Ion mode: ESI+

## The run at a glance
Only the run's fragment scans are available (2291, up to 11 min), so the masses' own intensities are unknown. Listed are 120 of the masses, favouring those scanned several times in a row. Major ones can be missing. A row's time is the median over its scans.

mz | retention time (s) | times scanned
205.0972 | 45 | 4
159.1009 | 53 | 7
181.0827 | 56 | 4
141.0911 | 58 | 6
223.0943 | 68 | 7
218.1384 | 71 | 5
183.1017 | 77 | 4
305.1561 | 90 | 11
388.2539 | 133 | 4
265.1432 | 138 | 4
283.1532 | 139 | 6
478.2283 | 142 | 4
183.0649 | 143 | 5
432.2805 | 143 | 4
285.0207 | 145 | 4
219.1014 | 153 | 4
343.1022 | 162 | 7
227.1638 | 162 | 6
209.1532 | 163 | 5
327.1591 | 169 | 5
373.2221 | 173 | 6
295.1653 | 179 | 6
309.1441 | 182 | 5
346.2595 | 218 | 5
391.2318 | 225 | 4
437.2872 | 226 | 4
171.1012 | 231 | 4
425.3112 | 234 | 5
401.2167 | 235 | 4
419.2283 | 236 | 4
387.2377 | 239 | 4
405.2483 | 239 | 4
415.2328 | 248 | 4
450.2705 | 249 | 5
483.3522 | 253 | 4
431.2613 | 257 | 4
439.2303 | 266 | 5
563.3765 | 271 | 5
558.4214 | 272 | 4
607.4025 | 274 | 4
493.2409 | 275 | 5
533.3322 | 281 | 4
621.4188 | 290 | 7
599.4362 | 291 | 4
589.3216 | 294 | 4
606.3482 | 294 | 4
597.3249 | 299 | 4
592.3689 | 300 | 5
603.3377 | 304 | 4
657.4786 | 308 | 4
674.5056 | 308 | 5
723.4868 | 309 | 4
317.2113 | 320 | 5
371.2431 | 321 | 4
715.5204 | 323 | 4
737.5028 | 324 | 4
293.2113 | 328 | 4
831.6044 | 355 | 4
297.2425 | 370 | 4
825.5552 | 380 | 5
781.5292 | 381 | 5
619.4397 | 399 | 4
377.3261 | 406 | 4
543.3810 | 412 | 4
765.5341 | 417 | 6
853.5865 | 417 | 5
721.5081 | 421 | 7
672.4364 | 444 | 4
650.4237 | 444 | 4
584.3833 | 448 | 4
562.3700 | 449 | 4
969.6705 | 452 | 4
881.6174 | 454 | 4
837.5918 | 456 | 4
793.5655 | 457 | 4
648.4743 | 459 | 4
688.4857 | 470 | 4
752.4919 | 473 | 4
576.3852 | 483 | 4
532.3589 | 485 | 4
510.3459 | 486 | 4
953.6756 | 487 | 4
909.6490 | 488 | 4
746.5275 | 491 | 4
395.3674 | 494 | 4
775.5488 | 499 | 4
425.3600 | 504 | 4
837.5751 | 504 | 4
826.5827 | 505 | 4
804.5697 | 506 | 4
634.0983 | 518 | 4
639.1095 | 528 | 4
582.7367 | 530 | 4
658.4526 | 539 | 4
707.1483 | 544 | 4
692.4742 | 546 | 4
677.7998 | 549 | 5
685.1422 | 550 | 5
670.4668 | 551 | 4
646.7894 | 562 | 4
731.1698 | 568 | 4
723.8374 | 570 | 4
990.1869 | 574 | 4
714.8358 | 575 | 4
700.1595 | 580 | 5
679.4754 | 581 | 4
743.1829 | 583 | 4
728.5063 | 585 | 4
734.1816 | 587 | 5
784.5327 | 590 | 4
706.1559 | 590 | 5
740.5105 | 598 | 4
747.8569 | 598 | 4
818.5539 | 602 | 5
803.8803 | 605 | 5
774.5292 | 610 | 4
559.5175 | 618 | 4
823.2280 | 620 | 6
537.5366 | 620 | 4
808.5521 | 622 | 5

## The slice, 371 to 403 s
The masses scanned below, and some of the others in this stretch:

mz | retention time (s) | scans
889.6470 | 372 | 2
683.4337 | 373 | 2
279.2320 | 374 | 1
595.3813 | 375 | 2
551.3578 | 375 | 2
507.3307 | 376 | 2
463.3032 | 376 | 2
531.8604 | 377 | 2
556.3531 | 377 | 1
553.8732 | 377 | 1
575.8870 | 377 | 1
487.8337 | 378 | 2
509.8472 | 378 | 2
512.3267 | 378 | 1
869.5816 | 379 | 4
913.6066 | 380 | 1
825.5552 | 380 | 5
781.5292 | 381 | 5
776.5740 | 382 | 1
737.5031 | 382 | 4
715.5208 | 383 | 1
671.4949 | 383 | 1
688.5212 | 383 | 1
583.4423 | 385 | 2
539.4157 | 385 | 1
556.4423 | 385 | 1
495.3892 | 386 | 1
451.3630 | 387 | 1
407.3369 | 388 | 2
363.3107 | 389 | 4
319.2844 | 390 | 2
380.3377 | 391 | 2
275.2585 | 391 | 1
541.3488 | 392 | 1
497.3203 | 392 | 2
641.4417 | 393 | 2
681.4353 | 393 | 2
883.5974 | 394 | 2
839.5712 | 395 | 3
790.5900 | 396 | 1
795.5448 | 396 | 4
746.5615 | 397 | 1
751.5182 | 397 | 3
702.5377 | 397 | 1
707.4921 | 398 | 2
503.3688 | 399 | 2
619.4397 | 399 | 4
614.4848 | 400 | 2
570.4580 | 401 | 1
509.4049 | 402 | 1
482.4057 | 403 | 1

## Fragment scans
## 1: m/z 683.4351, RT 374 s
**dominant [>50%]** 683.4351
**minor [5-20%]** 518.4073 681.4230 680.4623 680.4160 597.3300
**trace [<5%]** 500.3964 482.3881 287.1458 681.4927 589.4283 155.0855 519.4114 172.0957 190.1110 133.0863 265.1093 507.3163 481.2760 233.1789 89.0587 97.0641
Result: Ion formula probably C37H63O11+. This scan alone may not settle the call.

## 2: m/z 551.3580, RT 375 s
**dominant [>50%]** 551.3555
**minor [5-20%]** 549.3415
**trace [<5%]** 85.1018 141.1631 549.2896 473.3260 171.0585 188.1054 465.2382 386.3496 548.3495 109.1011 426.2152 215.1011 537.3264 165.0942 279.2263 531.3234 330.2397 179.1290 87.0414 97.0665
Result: Small ions: 141.1631 C10H21+, 109.1011 C8H13+.

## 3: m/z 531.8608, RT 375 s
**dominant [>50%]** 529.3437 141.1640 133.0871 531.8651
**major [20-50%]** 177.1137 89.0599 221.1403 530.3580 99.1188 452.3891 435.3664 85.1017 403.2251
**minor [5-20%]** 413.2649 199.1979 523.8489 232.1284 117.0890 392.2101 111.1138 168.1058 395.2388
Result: Small ions: 141.1640 C10H21+, 89.0599 C4H9O2+. Possible markers: 89.0599 (polyethylene glycol unit).

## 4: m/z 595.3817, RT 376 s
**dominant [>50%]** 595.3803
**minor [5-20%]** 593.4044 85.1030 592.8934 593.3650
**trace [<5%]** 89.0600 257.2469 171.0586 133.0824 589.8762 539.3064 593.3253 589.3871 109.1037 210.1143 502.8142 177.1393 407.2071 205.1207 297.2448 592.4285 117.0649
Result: Ion formula probably C33H55O9+. This scan alone may not settle the call.

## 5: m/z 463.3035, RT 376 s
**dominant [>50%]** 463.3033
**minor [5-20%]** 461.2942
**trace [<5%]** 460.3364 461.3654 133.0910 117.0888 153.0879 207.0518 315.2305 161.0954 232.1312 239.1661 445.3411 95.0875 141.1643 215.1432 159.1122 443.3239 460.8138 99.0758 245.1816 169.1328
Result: Ion formula probably C25H44NaO6+. Another ion of the same compound would help confirm this.

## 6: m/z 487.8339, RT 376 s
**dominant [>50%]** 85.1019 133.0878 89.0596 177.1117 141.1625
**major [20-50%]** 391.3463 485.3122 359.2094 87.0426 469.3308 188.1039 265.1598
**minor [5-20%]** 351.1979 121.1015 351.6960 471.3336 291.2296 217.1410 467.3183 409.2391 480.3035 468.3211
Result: Small ions: 121.1015 C9H13+, 89.0596 C4H9O2+. Possible markers: 89.0596 (polyethylene glycol unit).

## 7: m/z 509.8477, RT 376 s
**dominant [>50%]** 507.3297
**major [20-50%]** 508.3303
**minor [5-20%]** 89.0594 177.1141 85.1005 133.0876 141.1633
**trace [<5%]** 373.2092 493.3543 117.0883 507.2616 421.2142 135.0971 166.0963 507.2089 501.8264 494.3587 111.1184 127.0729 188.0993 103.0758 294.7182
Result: Small ions: 141.1633 C10H21+, 89.0594 C4H9O2+, 85.1005 C6H13+.

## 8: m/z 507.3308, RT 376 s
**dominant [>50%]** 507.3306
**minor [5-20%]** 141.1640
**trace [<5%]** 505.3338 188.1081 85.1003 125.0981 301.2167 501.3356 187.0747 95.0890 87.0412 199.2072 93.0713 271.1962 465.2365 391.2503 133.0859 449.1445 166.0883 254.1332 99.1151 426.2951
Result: Ion formula probably C29H47O7+.

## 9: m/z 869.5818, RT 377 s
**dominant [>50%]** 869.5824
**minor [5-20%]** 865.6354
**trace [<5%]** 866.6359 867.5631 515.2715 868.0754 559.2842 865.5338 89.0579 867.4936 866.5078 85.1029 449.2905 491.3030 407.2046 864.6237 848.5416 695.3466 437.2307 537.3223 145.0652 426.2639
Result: Ion formula probably C42H86NaO16+. Another ion of the same compound would help confirm this.

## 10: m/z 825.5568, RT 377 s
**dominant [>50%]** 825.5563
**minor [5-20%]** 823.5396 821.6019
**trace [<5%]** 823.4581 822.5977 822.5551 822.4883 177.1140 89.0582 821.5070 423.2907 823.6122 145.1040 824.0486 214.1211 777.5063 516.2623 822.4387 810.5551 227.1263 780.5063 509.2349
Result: Ion formula probably C40H82NaO15+. Another ion of the same compound would help confirm this.

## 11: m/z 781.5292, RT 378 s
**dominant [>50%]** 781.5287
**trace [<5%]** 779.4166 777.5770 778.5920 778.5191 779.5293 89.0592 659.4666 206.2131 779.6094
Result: Ion formula probably C38H78NaO14+. Another ion of the same compound would help confirm this.

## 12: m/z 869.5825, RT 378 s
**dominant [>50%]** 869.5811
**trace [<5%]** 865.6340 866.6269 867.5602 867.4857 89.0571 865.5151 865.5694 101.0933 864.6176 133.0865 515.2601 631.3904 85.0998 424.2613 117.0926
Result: Ion formula probably C42H86NaO16+. Another ion of the same compound would help confirm this.

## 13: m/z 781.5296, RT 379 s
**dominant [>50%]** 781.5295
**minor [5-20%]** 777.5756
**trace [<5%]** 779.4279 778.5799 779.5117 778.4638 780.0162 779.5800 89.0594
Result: Ion formula probably C38H78NaO14+. Another ion of the same compound would help confirm this.

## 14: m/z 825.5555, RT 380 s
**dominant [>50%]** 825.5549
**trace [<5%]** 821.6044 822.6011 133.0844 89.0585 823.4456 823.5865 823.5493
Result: Ion formula probably C40H82NaO15+. Another ion of the same compound would help confirm this.

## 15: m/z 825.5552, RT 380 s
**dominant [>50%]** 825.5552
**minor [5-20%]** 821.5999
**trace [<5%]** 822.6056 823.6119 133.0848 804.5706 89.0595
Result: Ion formula probably C40H82NaO15+. Another ion of the same compound would help confirm this.

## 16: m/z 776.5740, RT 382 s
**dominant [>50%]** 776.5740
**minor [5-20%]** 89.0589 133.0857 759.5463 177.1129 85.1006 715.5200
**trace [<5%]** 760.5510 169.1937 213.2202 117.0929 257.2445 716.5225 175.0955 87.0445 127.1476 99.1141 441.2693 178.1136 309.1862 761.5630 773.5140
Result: Tentatively CCCCCCCCCCCCOCCOCCOCCOCCOCCOCCOCCOCCOCCOCCOCCOCCOCCO or a related isomer (C38H78O14, [M+NH4]+). (p = 0.52). Class: Organooxygen compounds.
Structure candidates for C38H78O14 [M+NH4]+, most likely first: CCCCCCCCCCCCOCCOCCOCCOCCOCCOCCOCCOCCOCCOCCOCCOCCOCCO (37%) | something else (63%)
Fragment ions: 85.1006 C6H13+ | 87.0445 C4H7O2+ | 89.0589 C4H9O2+ | 127.1476 C9H19+ | 133.0857 C6H13O3+ | 169.1937 C12H25+ | 175.0955 C8H15O4+ | 213.2202 C14H29O+ | 715.5200 C36H75O13+ (C2H7NO lost) | 759.5463 C38H79O14+ (NH3 lost) | 776.5740 precursor

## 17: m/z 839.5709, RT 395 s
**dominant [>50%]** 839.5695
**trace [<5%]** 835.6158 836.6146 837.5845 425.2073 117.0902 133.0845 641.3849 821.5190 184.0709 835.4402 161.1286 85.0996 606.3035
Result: Ion formula probably C41H84NaO15+. Another ion of the same compound would help confirm this.

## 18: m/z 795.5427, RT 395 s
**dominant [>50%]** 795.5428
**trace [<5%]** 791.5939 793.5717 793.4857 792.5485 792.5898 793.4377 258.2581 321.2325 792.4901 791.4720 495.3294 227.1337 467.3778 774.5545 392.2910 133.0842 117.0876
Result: Ion formula probably C39H80NaO14+. Another ion of the same compound would help confirm this.

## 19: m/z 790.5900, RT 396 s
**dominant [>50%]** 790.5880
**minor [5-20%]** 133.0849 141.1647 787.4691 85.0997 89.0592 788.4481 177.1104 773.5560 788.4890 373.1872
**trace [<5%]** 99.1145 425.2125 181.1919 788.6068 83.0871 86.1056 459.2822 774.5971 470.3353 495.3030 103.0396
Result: Ion formula probably C39H84NO14+. This scan alone may not settle the call.

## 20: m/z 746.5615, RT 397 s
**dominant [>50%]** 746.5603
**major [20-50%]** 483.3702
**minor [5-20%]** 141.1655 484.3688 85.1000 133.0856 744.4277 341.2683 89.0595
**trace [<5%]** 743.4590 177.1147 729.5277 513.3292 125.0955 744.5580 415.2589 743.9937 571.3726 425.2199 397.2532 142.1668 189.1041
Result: Ion formula probably C37H80NO13+. This scan alone may not settle the call.

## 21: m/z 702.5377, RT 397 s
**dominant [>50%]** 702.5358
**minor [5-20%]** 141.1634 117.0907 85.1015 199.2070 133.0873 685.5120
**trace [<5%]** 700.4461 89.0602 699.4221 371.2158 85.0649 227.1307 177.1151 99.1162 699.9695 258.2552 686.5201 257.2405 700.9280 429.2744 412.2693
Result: Ion formula probably C35H76NO12+. This scan alone may not settle the call.

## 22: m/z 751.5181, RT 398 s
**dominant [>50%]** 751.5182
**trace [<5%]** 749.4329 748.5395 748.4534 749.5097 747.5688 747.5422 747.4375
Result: The ion is C37H76NaO13+. Another ion of the same compound would help confirm this.

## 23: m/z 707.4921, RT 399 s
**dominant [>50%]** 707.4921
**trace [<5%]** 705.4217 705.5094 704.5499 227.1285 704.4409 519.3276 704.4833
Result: Ion formula probably C35H72NaO12+. Another ion of the same compound would help confirm this.

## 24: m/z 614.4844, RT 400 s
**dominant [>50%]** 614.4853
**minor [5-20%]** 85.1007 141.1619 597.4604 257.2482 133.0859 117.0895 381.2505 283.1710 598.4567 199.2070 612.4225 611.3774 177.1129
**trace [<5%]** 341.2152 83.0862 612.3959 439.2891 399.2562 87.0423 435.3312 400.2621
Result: Ion formula probably C31H68NO10+. This scan alone may not settle the call.

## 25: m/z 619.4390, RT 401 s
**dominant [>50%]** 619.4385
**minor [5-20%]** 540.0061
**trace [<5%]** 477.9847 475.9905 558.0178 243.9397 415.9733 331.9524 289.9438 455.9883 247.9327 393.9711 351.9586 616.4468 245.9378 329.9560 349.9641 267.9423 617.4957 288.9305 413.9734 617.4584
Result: The ion is C31H64NaO10+. Another ion of the same compound would help confirm this.

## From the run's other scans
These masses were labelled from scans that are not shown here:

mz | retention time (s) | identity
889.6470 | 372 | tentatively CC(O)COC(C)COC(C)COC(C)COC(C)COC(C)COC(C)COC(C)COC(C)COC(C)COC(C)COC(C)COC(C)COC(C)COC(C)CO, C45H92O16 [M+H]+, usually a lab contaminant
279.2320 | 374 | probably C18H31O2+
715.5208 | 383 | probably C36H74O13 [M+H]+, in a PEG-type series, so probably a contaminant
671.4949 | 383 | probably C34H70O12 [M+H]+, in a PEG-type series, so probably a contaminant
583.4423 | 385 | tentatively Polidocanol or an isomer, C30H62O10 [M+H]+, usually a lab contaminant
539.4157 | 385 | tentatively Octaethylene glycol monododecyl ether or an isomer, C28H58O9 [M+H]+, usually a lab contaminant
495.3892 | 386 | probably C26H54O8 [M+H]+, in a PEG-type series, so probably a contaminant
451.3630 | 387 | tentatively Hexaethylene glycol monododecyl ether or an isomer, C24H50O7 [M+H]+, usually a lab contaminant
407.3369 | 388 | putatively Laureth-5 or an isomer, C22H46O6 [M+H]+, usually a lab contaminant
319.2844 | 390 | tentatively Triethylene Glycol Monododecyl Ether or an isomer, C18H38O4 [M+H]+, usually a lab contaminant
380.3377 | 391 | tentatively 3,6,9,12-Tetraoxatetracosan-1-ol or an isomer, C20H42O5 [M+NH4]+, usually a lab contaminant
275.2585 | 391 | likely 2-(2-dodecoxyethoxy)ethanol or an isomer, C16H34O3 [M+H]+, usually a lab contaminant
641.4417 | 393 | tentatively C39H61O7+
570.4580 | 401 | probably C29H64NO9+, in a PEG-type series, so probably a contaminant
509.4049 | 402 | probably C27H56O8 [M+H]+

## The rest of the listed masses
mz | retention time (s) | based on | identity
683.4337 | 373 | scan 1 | tentatively C37H63O11+
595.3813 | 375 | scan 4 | tentatively C33H55O9+
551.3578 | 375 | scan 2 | no label
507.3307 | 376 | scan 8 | tentatively C29H47O7+
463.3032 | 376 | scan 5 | tentatively C25H44NaO6+
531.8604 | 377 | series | likely a PEG-type polymer or detergent, one of a series 44.026 Da apart in neutral mass
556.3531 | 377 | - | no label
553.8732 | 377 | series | likely a PEG-type polymer or detergent, one of a series 44.026 Da apart in neutral mass
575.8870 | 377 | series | likely a PEG-type polymer or detergent, one of a series 44.026 Da apart in neutral mass
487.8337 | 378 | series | likely a PEG-type polymer or detergent, one of a series 44.026 Da apart in neutral mass
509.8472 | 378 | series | likely a PEG-type polymer or detergent, one of a series 44.026 Da apart in neutral mass
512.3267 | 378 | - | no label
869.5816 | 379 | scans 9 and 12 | tentatively C42H86NaO16+, in a PEG-type series, so probably a contaminant
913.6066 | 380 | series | likely a PEG-type polymer or detergent, one of a series 44.026 Da apart in neutral mass
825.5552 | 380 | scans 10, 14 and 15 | tentatively C40H82NaO15+, in a PEG-type series, so probably a contaminant
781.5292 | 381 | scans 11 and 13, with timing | probably [M+Na]+ of the molecule that gives 776.5740 (C38H78O14), usually a lab contaminant
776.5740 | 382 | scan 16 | tentatively CCCCCCCCCCCCOCCOCCOCCOCCOCCOCCOCCOCCOCCOCCOCCOCCOCCO or an isomer, C38H78O14 [M+NH4]+, usually a lab contaminant
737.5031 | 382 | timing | probably [M+Na]+ of the molecule that gives 715.5208 (C36H74O13), in a PEG-type series, so probably a contaminant
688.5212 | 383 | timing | probably [M+NH4]+ of the molecule that gives 671.4949 (C34H70O12), in a PEG-type series, so probably a contaminant
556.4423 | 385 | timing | probably [M+NH4]+ of the molecule that gives 539.4157 (tentatively Octaethylene glycol monododecyl ether or an isomer), usually a lab contaminant
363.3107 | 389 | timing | probably [M+H]+ of the molecule that gives 380.3377 (tentatively 3,6,9,12-Tetraoxatetracosan-1-ol or an isomer), usually a lab contaminant
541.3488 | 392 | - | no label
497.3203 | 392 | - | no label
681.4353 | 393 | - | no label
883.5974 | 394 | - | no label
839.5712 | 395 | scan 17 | tentatively C41H84NaO15+
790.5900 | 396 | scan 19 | tentatively C39H84NO14+
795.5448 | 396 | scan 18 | tentatively C39H80NaO14+
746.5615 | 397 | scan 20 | tentatively C37H80NO13+
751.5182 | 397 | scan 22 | probably C37H76NaO13+
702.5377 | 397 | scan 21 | tentatively C35H76NO12+
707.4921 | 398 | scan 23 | tentatively C35H72NaO12+
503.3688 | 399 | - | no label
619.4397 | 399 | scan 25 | probably C31H64NaO10+
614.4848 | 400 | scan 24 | tentatively C31H68NO10+, in a PEG-type series, so probably a contaminant
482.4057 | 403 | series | likely a PEG-type polymer or detergent, one of a series 44.026 Da apart in neutral mass

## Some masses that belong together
- At 382 s, 2 masses probably come from one molecule, tentatively CCCCCCCCCCCCOCCOCCOCCOCCOCCOCCOCCOCCOCCOCCOCCOCCOCCO or an isomer (C38H78O14), usually a lab contaminant: 776.5740 [M+NH4]+ and 781.5292 [M+Na]+.
- At 383 s, 2 masses probably come from one molecule, C36H74O13, in a PEG-type series, so probably a contaminant: 715.5208 [M+H]+ and 737.5031 [M+Na]+.
- At 383 s, 2 masses probably come from one molecule, C34H70O12, in a PEG-type series, so probably a contaminant: 671.4949 [M+H]+ and 688.5212 [M+NH4]+.
- At 385 s, 2 masses probably come from one molecule, tentatively Octaethylene glycol monododecyl ether or an isomer (C28H58O9), usually a lab contaminant: 539.4157 [M+H]+ and 556.4423 [M+NH4]+.
- At 391 s, 2 masses probably come from one molecule, tentatively 3,6,9,12-Tetraoxatetracosan-1-ol or an isomer (C20H42O5), usually a lab contaminant: 380.3377 [M+NH4]+ and 363.3107 [M+H]+.